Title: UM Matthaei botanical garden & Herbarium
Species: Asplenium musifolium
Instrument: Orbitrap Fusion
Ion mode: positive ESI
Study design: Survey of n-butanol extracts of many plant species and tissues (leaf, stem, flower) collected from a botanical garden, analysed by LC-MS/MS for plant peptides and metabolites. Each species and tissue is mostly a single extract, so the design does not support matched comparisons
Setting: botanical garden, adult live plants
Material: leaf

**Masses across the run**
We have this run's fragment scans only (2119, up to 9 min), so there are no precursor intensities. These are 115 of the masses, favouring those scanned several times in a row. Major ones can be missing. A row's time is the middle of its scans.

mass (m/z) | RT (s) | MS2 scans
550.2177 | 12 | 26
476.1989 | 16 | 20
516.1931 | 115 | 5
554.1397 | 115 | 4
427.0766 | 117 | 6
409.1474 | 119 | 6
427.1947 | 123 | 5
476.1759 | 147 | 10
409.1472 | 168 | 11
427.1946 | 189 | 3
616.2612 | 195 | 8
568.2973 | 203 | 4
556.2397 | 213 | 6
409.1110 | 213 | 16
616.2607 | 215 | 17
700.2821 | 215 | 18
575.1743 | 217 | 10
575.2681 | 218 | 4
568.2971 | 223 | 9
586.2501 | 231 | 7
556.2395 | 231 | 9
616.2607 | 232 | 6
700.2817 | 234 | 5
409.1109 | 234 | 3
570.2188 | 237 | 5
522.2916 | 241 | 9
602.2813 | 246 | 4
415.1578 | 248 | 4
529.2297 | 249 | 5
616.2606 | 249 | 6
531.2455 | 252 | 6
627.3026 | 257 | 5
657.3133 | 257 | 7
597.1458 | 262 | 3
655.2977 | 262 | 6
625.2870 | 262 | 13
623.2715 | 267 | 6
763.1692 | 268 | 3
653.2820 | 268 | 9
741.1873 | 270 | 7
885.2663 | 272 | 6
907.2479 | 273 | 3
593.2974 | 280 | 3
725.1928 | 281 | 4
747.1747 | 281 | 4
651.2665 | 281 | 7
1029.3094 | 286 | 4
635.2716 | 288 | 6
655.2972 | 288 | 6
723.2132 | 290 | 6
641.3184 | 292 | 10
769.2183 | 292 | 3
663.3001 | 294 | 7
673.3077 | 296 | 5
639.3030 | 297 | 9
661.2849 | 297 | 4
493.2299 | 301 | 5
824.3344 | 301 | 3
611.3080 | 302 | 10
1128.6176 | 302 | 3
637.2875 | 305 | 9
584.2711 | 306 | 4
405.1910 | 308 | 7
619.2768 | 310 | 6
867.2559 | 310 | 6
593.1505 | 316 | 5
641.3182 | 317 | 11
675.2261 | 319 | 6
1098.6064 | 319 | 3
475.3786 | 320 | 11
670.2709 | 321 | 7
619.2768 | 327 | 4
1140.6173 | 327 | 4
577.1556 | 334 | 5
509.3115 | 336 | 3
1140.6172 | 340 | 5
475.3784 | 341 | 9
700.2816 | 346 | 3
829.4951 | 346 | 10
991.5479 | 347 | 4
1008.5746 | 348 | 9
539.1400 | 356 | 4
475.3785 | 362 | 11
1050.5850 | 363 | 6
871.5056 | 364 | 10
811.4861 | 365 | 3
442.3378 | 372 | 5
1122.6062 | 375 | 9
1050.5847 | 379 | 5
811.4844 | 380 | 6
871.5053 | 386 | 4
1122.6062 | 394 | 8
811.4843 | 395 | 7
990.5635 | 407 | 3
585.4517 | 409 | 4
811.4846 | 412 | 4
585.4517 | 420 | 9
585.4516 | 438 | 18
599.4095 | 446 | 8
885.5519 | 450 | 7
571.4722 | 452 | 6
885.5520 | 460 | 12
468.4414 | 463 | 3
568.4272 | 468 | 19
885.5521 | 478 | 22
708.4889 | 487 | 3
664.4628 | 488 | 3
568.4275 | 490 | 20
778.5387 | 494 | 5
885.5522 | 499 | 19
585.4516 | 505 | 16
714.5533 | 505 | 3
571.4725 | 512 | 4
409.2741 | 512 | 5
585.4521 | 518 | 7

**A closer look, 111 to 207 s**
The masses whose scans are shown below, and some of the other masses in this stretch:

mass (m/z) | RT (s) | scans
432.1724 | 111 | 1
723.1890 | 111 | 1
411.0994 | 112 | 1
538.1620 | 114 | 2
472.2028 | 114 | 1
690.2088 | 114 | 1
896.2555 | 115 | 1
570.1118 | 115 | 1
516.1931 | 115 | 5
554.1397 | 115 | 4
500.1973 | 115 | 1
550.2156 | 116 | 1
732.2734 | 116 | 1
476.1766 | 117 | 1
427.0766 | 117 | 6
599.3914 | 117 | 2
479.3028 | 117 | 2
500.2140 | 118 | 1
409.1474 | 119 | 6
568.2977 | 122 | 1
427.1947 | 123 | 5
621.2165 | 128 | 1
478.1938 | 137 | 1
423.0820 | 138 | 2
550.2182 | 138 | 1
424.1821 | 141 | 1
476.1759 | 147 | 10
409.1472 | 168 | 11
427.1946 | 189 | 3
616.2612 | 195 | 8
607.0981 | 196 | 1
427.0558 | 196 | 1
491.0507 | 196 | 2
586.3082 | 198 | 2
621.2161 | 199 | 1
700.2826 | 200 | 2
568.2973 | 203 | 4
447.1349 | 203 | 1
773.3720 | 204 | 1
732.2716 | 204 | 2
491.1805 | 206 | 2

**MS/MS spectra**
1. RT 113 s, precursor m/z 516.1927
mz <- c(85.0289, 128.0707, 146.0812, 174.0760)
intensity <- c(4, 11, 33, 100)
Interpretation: Best ion formula, uncertain: C19H34NO15+. Estimated probability 0.86.
Fragment ions:
  85.0289 C4H5O2+
  128.0707 C6H10NO2+
  146.0812 C6H12NO3+
  174.0760 C7H12NO4+

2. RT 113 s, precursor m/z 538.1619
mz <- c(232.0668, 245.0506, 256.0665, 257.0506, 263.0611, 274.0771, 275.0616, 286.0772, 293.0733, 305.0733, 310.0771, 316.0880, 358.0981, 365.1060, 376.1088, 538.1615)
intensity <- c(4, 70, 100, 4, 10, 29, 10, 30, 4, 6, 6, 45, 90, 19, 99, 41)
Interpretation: Losses from the precursor: C6H10O5 to 376.1088, C6H12O6 to 358.0981.

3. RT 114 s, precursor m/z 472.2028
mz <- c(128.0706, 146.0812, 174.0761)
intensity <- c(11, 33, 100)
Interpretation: Best ion formula, uncertain: C18H34NO13+. Estimated probability 0.74.
Fragment ions:
  128.0706 C6H10NO2+
  146.0812 C6H12NO3+
  174.0761 C7H12NO4+

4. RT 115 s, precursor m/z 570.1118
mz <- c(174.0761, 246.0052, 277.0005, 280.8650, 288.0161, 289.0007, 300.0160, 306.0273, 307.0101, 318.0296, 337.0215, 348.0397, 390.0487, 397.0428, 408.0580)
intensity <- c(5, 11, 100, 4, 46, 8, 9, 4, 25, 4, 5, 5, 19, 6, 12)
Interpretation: Losses from the precursor: C6H10O5 to 408.0580, C6H12O6 to 390.0487, C12H20O10 to 246.0052. Small ions: 174.0761 C7H12NO4+.

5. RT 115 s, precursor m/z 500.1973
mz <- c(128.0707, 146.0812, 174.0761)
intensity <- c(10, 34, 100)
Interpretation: Small ions: 174.0761 C7H12NO4+, 146.0812 C6H12NO3+, 128.0707 C6H10NO2+. Candidate ion formulas, none certain: C19H34NO14+, score 0.84.

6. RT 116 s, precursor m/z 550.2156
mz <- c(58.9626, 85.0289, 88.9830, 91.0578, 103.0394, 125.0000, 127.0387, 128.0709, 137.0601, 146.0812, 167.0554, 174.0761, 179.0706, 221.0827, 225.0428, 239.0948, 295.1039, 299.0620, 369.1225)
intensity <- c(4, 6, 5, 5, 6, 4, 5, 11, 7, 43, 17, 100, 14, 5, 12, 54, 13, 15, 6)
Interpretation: Small ions: 174.0761 C7H12NO4+, 146.0812 C6H12NO3+, 137.0601 C8H9O2+, 128.0709 C6H10NO2+, 127.0387 C6H7O3+, 103.0394 C4H7O3+, 85.0289 C4H5O2+.

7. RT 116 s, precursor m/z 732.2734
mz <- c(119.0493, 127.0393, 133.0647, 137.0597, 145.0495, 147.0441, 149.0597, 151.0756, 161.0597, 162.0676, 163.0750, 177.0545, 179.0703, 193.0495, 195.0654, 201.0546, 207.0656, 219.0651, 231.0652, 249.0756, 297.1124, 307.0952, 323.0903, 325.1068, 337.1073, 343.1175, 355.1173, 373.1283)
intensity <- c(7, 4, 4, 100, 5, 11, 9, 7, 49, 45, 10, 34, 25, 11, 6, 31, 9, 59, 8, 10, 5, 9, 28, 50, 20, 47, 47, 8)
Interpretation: Ion C32H46NO18+, likely [M+NH4]+ of C32H42O18; structure open. Estimated probability 1.00.
Fragment ions:
  119.0493 C8H7O+
  127.0393 C6H7O3+
  133.0647 C9H9O+
  137.0597 C8H9O2+
  145.0495 C6H9O4+
  147.0441 C9H7O2+
  149.0597 C9H9O2+
  151.0756 C9H11O2+
  161.0597 C10H9O2+
  162.0676 C10H10O2+•
  163.0750 C10H11O2+
  177.0545 C10H9O3+
  179.0703 C10H11O3+
  193.0495 C10H9O4+
  195.0654 C10H11O4+
  201.0546 C12H9O3+
  207.0656 C11H11O4+
  219.0651 C12H11O4+
  231.0652 C13H11O4+
  249.0756 C13H13O5+
  297.1124 C18H17O4+
  325.1068 C19H17O5+
  337.1073 C20H17O5+
  343.1175 C19H19O6+
  355.1173 C20H19O6+
  373.1283 C20H21O7+

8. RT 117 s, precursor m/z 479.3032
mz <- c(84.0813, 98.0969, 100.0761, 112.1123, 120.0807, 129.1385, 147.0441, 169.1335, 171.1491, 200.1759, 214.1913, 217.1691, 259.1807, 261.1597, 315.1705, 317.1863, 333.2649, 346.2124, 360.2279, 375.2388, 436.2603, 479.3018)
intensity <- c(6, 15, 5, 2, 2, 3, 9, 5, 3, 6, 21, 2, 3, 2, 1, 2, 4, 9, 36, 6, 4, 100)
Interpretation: Ion C28H39N4O3+, likely [M+H]+ of C28H38N4O3; structure open. Estimated probability 0.98.
Fragment ions:
  84.0813 C5H10N+
  98.0969 C6H12N+
  100.0761 C5H10NO+
  112.1123 C7H14N+
  120.0807 C8H10N+
  129.1385 C7H17N2+
  147.0441 C9H7O2+
  169.1335 C9H17N2O+
  171.1491 C9H19N2O+
  200.1759 C10H22N3O+
  214.1913 C11H24N3O+
  259.1807 C16H23N2O+
  261.1597 C15H21N2O2+
  315.1705 C18H23N2O3+
  317.1863 C18H25N2O3+
  333.2649 C19H33N4O+
  346.2124 C19H28N3O3+
  360.2279 C20H30N3O3+
  375.2388 C20H31N4O3+
  436.2603 C26H34N3O3+ (loss of C2H5N)
  479.3018 C28H39N4O3+ (precursor)
Possible structures for C28H38N4O3 [M+H]+ (probability):
  O=C1CC(c2ccccc2)NCCCNCCCCN(C(=O)C=Cc2ccc(O)cc2)CCCN1 (in silico) 0.16
  O=C1CC(c2ccccc2)NCCCNCCCCN(C(=O)C=Cc2cccc(O)c2)CCCN1 (in silico) 0.03
  not listed 0.81

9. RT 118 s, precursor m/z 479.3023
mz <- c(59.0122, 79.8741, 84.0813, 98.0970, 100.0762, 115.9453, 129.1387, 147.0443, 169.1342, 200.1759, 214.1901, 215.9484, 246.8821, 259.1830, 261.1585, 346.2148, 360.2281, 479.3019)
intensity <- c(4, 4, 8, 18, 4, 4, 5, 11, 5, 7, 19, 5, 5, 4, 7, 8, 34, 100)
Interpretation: Ion C28H39N4O3+, likely [M+H]+ of C28H38N4O3; structure open. Estimated probability 0.96.
Fragment ions:
  59.0122 C2H3O2+
  84.0813 C5H10N+
  98.0970 C6H12N+
  100.0762 C5H10NO+
  129.1387 C7H17N2+
  147.0443 C9H7O2+
  169.1342 C9H17N2O+
  200.1759 C10H22N3O+
  346.2148 C22H26N4+•
  360.2281 C20H30N3O3+
  479.3019 C28H39N4O3+ (precursor)
Possible structures for C28H38N4O3 [M+H]+ (probability):
  O=C1CC(c2ccccc2)NCCCNCCCCN(C(=O)C=Cc2ccc(O)cc2)CCCN1 (in silico) 0.16
  O=C1CC(c2ccccc2)NCCCNCCCCN(C(=O)C=Cc2cccc(O)c2)CCCN1 (in silico) 0.03
  not listed 0.81

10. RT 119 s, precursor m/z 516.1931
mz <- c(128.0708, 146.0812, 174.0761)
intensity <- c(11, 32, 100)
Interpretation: Best ion formula, uncertain: C19H34NO15+. Estimated probability 0.86.
Fragment ions:
  128.0708 C6H10NO2+
  146.0812 C6H12NO3+
  174.0761 C7H12NO4+

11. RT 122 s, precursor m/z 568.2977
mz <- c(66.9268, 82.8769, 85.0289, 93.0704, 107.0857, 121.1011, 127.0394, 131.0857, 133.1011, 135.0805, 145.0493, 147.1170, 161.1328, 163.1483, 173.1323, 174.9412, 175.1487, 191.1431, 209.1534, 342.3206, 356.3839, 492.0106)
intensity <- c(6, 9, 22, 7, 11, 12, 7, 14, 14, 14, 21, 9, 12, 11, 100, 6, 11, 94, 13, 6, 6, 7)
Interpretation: Ion C25H46NO13+, likely [M+NH4]+ of C25H42O13; structure open. Estimated probability 0.96.
Fragment ions:
  85.0289 C4H5O2+
  93.0704 C7H9+
  107.0857 C8H11+
  121.1011 C9H13+
  127.0394 C6H7O3+
  131.0857 C10H11+
  133.1011 C10H13+
  135.0805 C9H11O+
  145.0493 C6H9O4+
  147.1170 C11H15+
  161.1328 C12H17+
  163.1483 C12H19+
  173.1323 C13H17+
  175.1487 C13H19+
  191.1431 C13H19O+
  209.1534 C13H21O2+

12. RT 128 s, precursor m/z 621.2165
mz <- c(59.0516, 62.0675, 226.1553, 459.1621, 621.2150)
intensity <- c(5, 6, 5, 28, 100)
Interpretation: Composition C28H38NaO14+; not identified further. Estimated probability 0.94.
Fragment ions:
  459.1621 C22H28NaO9+
  621.2150 C28H38NaO14+ (precursor)

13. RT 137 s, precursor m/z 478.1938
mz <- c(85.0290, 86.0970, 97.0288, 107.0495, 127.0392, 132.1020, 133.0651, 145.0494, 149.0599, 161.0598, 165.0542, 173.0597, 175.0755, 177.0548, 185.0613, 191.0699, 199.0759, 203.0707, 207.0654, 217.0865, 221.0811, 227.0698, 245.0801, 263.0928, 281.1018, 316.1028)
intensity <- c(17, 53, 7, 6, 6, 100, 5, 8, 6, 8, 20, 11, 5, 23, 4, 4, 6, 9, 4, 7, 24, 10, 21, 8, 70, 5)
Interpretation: Best ion formula, uncertain: C20H32NO12+. Another ion of the same compound would help confirm this. Estimated probability 0.69.
Fragment ions:
  85.0290 C4H5O2+
  86.0970 C5H12N+
  97.0288 C5H5O2+
  107.0495 C7H7O+
  127.0392 C6H7O3+
  132.1020 C6H14NO2+
  133.0651 C9H9O+
  145.0494 C6H9O4+
  149.0599 C9H9O2+
  161.0598 C10H9O2+
  165.0542 C9H9O3+
  173.0597 C11H9O2+
  175.0755 C11H11O2+
  177.0548 C10H9O3+
  191.0699 C11H11O3+
  199.0759 C13H11O2+
  203.0707 C12H11O3+
  207.0654 C11H11O4+
  217.0865 C13H13O3+
  221.0811 C12H13O4+
  227.0698 C14H11O3+
  245.0801 C14H13O4+
  281.1018 C14H17O6+
  316.1028 C13H18NO8+

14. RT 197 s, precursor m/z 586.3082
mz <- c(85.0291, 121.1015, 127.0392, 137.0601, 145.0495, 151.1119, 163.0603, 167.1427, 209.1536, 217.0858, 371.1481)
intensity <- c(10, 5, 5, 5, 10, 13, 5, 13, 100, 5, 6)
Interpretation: Ion C25H48NO14+, likely [M+NH4]+ of C25H44O14; structure open. Estimated probability 0.88.
Fragment ions:
  85.0291 C4H5O2+
  121.1015 C9H13+
  127.0392 C6H7O3+
  137.0601 C8H9O2+
  145.0495 C6H9O4+
  151.1119 C10H15O+
  163.0603 C6H11O5+
  167.1427 C11H19O+
  209.1536 C13H21O2+
  217.0858 C13H13O3+

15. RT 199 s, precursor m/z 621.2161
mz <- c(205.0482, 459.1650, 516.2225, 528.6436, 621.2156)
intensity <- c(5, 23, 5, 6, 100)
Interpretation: Composition C28H38NaO14+; not identified further. Estimated probability 0.96.
Fragment ions:
  205.0482 C9H10NaO4+
  459.1650 C24H27O9+
  621.2156 C28H38NaO14+ (precursor)

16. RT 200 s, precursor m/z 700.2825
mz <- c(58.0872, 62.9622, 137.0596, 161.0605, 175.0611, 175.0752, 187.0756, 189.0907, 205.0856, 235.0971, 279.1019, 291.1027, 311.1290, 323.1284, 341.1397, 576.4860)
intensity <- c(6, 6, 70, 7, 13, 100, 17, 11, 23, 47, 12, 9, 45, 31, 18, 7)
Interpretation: Level 2: Pinoresinol diglucoside | C32H42O16 | [M+NH4]+ | COc1cc(C2OCC3C(c4ccc(OC5OC(CO)C(O)C(O)C5O)c(OC)c4)OCC23)ccc1OC1OC(CO)C(O)C(O)C1O Isomers are not excluded.
Fragment ions:
  137.0596 C8H9O2+
  175.0752 C11H11O2+
  187.0756 C12H11O2+
  189.0907 C12H13O2+
  205.0856 C12H13O3+
  235.0971 C13H15O4+
  291.1027 C19H15O3+
  311.1290 C19H19O4+
  323.1284 C20H19O4+

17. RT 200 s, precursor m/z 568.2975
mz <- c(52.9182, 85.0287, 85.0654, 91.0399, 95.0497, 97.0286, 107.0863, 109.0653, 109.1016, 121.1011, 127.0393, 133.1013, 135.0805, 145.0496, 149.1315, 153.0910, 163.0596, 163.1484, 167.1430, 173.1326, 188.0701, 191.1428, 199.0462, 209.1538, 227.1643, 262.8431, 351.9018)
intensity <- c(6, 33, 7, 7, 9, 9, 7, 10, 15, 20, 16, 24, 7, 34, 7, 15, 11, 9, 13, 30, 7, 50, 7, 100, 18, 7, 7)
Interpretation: Ion C25H46NO13+, likely [M+NH4]+ of C25H42O13; structure open. Estimated probability 0.97.
Fragment ions:
  85.0287 C4H5O2+
  85.0654 C5H9O+
  91.0399 C3H7O3+
  95.0497 C6H7O+
  97.0286 C5H5O2+
  107.0863 C8H11+
  109.0653 C7H9O+
  109.1016 C8H13+
  121.1011 C9H13+
  127.0393 C6H7O3+
  133.1013 C10H13+
  135.0805 C9H11O+
  145.0496 C6H9O4+
  153.0910 C9H13O2+
  163.0596 C6H11O5+
  163.1484 C12H19+
  167.1430 C11H19O+
  173.1326 C13H17+
  188.0701 C11H10NO2+
  191.1428 C13H19O+
  209.1538 C13H21O2+
  227.1643 C13H23O3+

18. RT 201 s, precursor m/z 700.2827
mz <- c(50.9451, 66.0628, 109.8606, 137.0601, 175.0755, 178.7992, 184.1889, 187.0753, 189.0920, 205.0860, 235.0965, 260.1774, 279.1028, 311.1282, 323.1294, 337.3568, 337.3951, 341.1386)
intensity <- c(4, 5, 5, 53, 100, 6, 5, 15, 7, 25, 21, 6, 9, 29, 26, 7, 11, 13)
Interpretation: C32H42O16, [M+NH4]+: Pinoresinol diglucoside or an isomer (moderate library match). COc1cc(C2OCC3C(c4ccc(OC5OC(CO)C(O)C(O)C5O)c(OC)c4)OCC23)ccc1OC1OC(CO)C(O)C(O)C1O.
Fragment ions:
  137.0601 C8H9O2+
  175.0755 C11H11O2+
  187.0753 C12H11O2+
  189.0920 C12H13O2+
  205.0860 C12H13O3+
  235.0965 C13H15O4+
  311.1282 C19H19O4+
  341.1386 C20H21O5+

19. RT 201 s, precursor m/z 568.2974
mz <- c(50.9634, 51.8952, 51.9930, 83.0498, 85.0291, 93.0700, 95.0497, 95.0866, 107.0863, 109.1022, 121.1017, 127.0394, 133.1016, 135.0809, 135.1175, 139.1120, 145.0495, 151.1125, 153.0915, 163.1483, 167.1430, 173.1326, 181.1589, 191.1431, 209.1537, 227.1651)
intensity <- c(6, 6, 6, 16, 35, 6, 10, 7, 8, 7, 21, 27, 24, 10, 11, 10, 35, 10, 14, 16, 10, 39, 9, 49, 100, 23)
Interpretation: Ion C25H46NO13+, likely [M+NH4]+ of C25H42O13; structure open. Estimated probability 0.96.
Fragment ions:
  83.0498 C5H7O+
  85.0291 C4H5O2+
  93.0700 C7H9+
  95.0497 C6H7O+
  95.0866 C7H11+
  107.0863 C8H11+
  109.1022 C8H13+
  121.1017 C9H13+
  127.0394 C6H7O3+
  133.1016 C10H13+
  135.0809 C9H11O+
  135.1175 C10H15+
  139.1120 C9H15O+
  145.0495 C6H9O4+
  151.1125 C10H15O+
  153.0915 C9H13O2+
  163.1483 C12H19+
  167.1430 C11H19O+
  173.1326 C13H17+
  181.1589 C12H21O+
  191.1431 C13H19O+
  209.1537 C13H21O2+
  227.1651 C13H23O3+

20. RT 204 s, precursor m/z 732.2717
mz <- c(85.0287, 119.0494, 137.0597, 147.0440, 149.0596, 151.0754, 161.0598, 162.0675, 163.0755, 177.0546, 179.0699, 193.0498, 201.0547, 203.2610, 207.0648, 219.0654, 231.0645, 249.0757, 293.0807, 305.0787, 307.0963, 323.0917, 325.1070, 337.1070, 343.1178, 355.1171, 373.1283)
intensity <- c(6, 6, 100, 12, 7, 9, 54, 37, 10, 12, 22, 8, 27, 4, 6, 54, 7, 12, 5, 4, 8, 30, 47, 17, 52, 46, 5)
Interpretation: Ion C32H46NO18+, likely [M+NH4]+ of C32H42O18; structure open. Estimated probability 1.00.
Fragment ions:
  85.0287 C4H5O2+
  119.0494 C8H7O+
  137.0597 C8H9O2+
  147.0440 C9H7O2+
  149.0596 C9H9O2+
  151.0754 C9H11O2+
  161.0598 C10H9O2+
  162.0675 C10H10O2+•
  163.0755 C10H11O2+
  177.0546 C10H9O3+
  179.0699 C10H11O3+
  193.0498 C10H9O4+
  201.0547 C12H9O3+
  207.0648 C11H11O4+
  219.0654 C12H11O4+
  231.0645 C13H11O4+
  249.0757 C13H13O5+
  293.0807 C18H13O4+
  307.0963 C19H15O4+
  323.0917 C19H15O5+
  325.1070 C19H17O5+
  337.1070 C20H17O5+
  343.1178 C19H19O6+
  355.1171 C20H19O6+
  373.1283 C20H21O7+

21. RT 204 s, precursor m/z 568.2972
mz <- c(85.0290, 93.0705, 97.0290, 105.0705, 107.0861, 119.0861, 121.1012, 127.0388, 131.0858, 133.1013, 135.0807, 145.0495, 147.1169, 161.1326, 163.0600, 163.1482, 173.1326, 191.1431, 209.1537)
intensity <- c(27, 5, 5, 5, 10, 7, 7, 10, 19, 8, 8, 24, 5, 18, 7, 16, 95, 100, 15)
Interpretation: Ion C25H46NO13+, likely [M+NH4]+ of C25H42O13; structure open. Estimated probability 0.97.
Fragment ions:
  85.0290 C4H5O2+
  93.0705 C7H9+
  97.0290 C5H5O2+
  105.0705 C8H9+
  107.0861 C8H11+
  119.0861 C9H11+
  121.1012 C9H13+
  127.0388 C6H7O3+
  131.0858 C10H11+
  133.1013 C10H13+
  135.0807 C9H11O+
  145.0495 C6H9O4+
  147.1169 C11H15+
  161.1326 C12H17+
  163.0600 C6H11O5+
  163.1482 C12H19+
  173.1326 C13H17+
  191.1431 C13H19O+
  209.1537 C13H21O2+

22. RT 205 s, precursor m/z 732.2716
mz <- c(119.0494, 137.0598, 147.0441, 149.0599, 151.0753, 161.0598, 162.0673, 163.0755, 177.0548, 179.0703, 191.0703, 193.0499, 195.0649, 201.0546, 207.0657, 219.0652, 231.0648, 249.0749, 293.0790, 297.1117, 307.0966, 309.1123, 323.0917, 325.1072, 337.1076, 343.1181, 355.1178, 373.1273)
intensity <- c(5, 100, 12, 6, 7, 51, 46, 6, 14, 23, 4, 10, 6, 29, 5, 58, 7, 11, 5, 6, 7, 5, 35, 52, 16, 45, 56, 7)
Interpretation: Ion C32H46NO18+, likely [M+NH4]+ of C32H42O18; structure open. Estimated probability 1.00.
Fragment ions:
  119.0494 C8H7O+
  137.0598 C8H9O2+
  147.0441 C9H7O2+
  149.0599 C9H9O2+
  151.0753 C9H11O2+
  161.0598 C10H9O2+
  162.0673 C10H10O2+•
  163.0755 C10H11O2+
  177.0548 C10H9O3+
  179.0703 C10H11O3+
  191.0703 C11H11O3+
  193.0499 C10H9O4+
  195.0649 C10H11O4+
  201.0546 C12H9O3+
  207.0657 C11H11O4+
  219.0652 C12H11O4+
  231.0648 C13H11O4+
  297.1117 C18H17O4+
  307.0966 C19H15O4+
  309.1123 C19H17O4+
  323.0917 C19H15O5+
  325.1072 C19H17O5+
  337.1076 C20H17O5+
  343.1181 C19H19O6+
  355.1178 C20H19O6+

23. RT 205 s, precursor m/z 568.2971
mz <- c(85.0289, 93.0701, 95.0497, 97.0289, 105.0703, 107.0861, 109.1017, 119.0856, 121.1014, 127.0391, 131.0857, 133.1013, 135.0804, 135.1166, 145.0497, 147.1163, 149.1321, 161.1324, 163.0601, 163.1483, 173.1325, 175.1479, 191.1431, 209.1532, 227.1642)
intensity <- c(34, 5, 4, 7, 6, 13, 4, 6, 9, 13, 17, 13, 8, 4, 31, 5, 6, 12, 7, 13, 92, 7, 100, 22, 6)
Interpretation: Ion C25H46NO13+, likely [M+NH4]+ of C25H42O13; structure open. Estimated probability 0.96.
Fragment ions:
  85.0289 C4H5O2+
  93.0701 C7H9+
  95.0497 C6H7O+
  97.0289 C5H5O2+
  105.0703 C8H9+
  107.0861 C8H11+
  109.1017 C8H13+
  119.0856 C9H11+
  121.1014 C9H13+
  127.0391 C6H7O3+
  131.0857 C10H11+
  133.1013 C10H13+
  135.0804 C9H11O+
  135.1166 C10H15+
  145.0497 C6H9O4+
  147.1163 C11H15+
  149.1321 C11H17+
  161.1324 C12H17+
  163.0601 C6H11O5+
  163.1483 C12H19+
  173.1325 C13H17+
  175.1479 C13H19+
  191.1431 C13H19O+
  209.1532 C13H21O2+
  227.1642 C13H23O3+

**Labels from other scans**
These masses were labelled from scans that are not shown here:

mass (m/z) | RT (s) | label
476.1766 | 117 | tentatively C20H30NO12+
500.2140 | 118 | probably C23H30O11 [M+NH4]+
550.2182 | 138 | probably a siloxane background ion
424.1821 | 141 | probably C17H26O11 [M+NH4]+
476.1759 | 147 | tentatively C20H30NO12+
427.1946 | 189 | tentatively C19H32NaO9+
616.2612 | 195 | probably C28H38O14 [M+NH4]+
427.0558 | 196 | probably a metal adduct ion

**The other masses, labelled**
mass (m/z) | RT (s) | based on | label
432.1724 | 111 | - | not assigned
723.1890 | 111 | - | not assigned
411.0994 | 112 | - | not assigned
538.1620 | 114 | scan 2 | not assigned
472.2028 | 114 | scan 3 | tentatively C18H34NO13+
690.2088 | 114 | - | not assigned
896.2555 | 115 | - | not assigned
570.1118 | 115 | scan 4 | not assigned
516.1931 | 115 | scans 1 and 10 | tentatively C19H34NO15+
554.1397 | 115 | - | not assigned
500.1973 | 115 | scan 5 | not assigned
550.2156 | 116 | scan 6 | not assigned
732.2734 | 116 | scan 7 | probably C32H42O18 [M+NH4]+
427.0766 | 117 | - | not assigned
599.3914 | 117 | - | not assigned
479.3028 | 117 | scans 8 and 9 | probably C28H38N4O3 [M+H]+
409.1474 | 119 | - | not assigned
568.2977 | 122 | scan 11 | probably C25H42O13 [M+NH4]+
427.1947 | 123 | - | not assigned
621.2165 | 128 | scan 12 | C28H38NaO14+
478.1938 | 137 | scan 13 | tentatively C20H32NO12+
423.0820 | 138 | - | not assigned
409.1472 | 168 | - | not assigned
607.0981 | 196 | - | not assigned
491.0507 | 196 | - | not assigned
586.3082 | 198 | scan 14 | probably C25H44O14 [M+NH4]+
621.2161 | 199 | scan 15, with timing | probably [M+Na]+ of the molecule that gives 616.2612 (C28H38O14)
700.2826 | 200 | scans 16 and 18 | putatively Pinoresinol diglucoside or an isomer, C32H42O16 [M+NH4]+
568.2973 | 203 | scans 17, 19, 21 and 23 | probably C25H42O13 [M+NH4]+
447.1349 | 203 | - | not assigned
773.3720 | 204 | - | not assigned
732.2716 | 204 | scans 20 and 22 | probably C32H42O18 [M+NH4]+
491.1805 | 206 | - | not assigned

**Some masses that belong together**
- At 195 s, 2 masses probably come from one molecule, C28H38O14: 616.2612 [M+NH4]+ and 621.2161 [M+Na]+.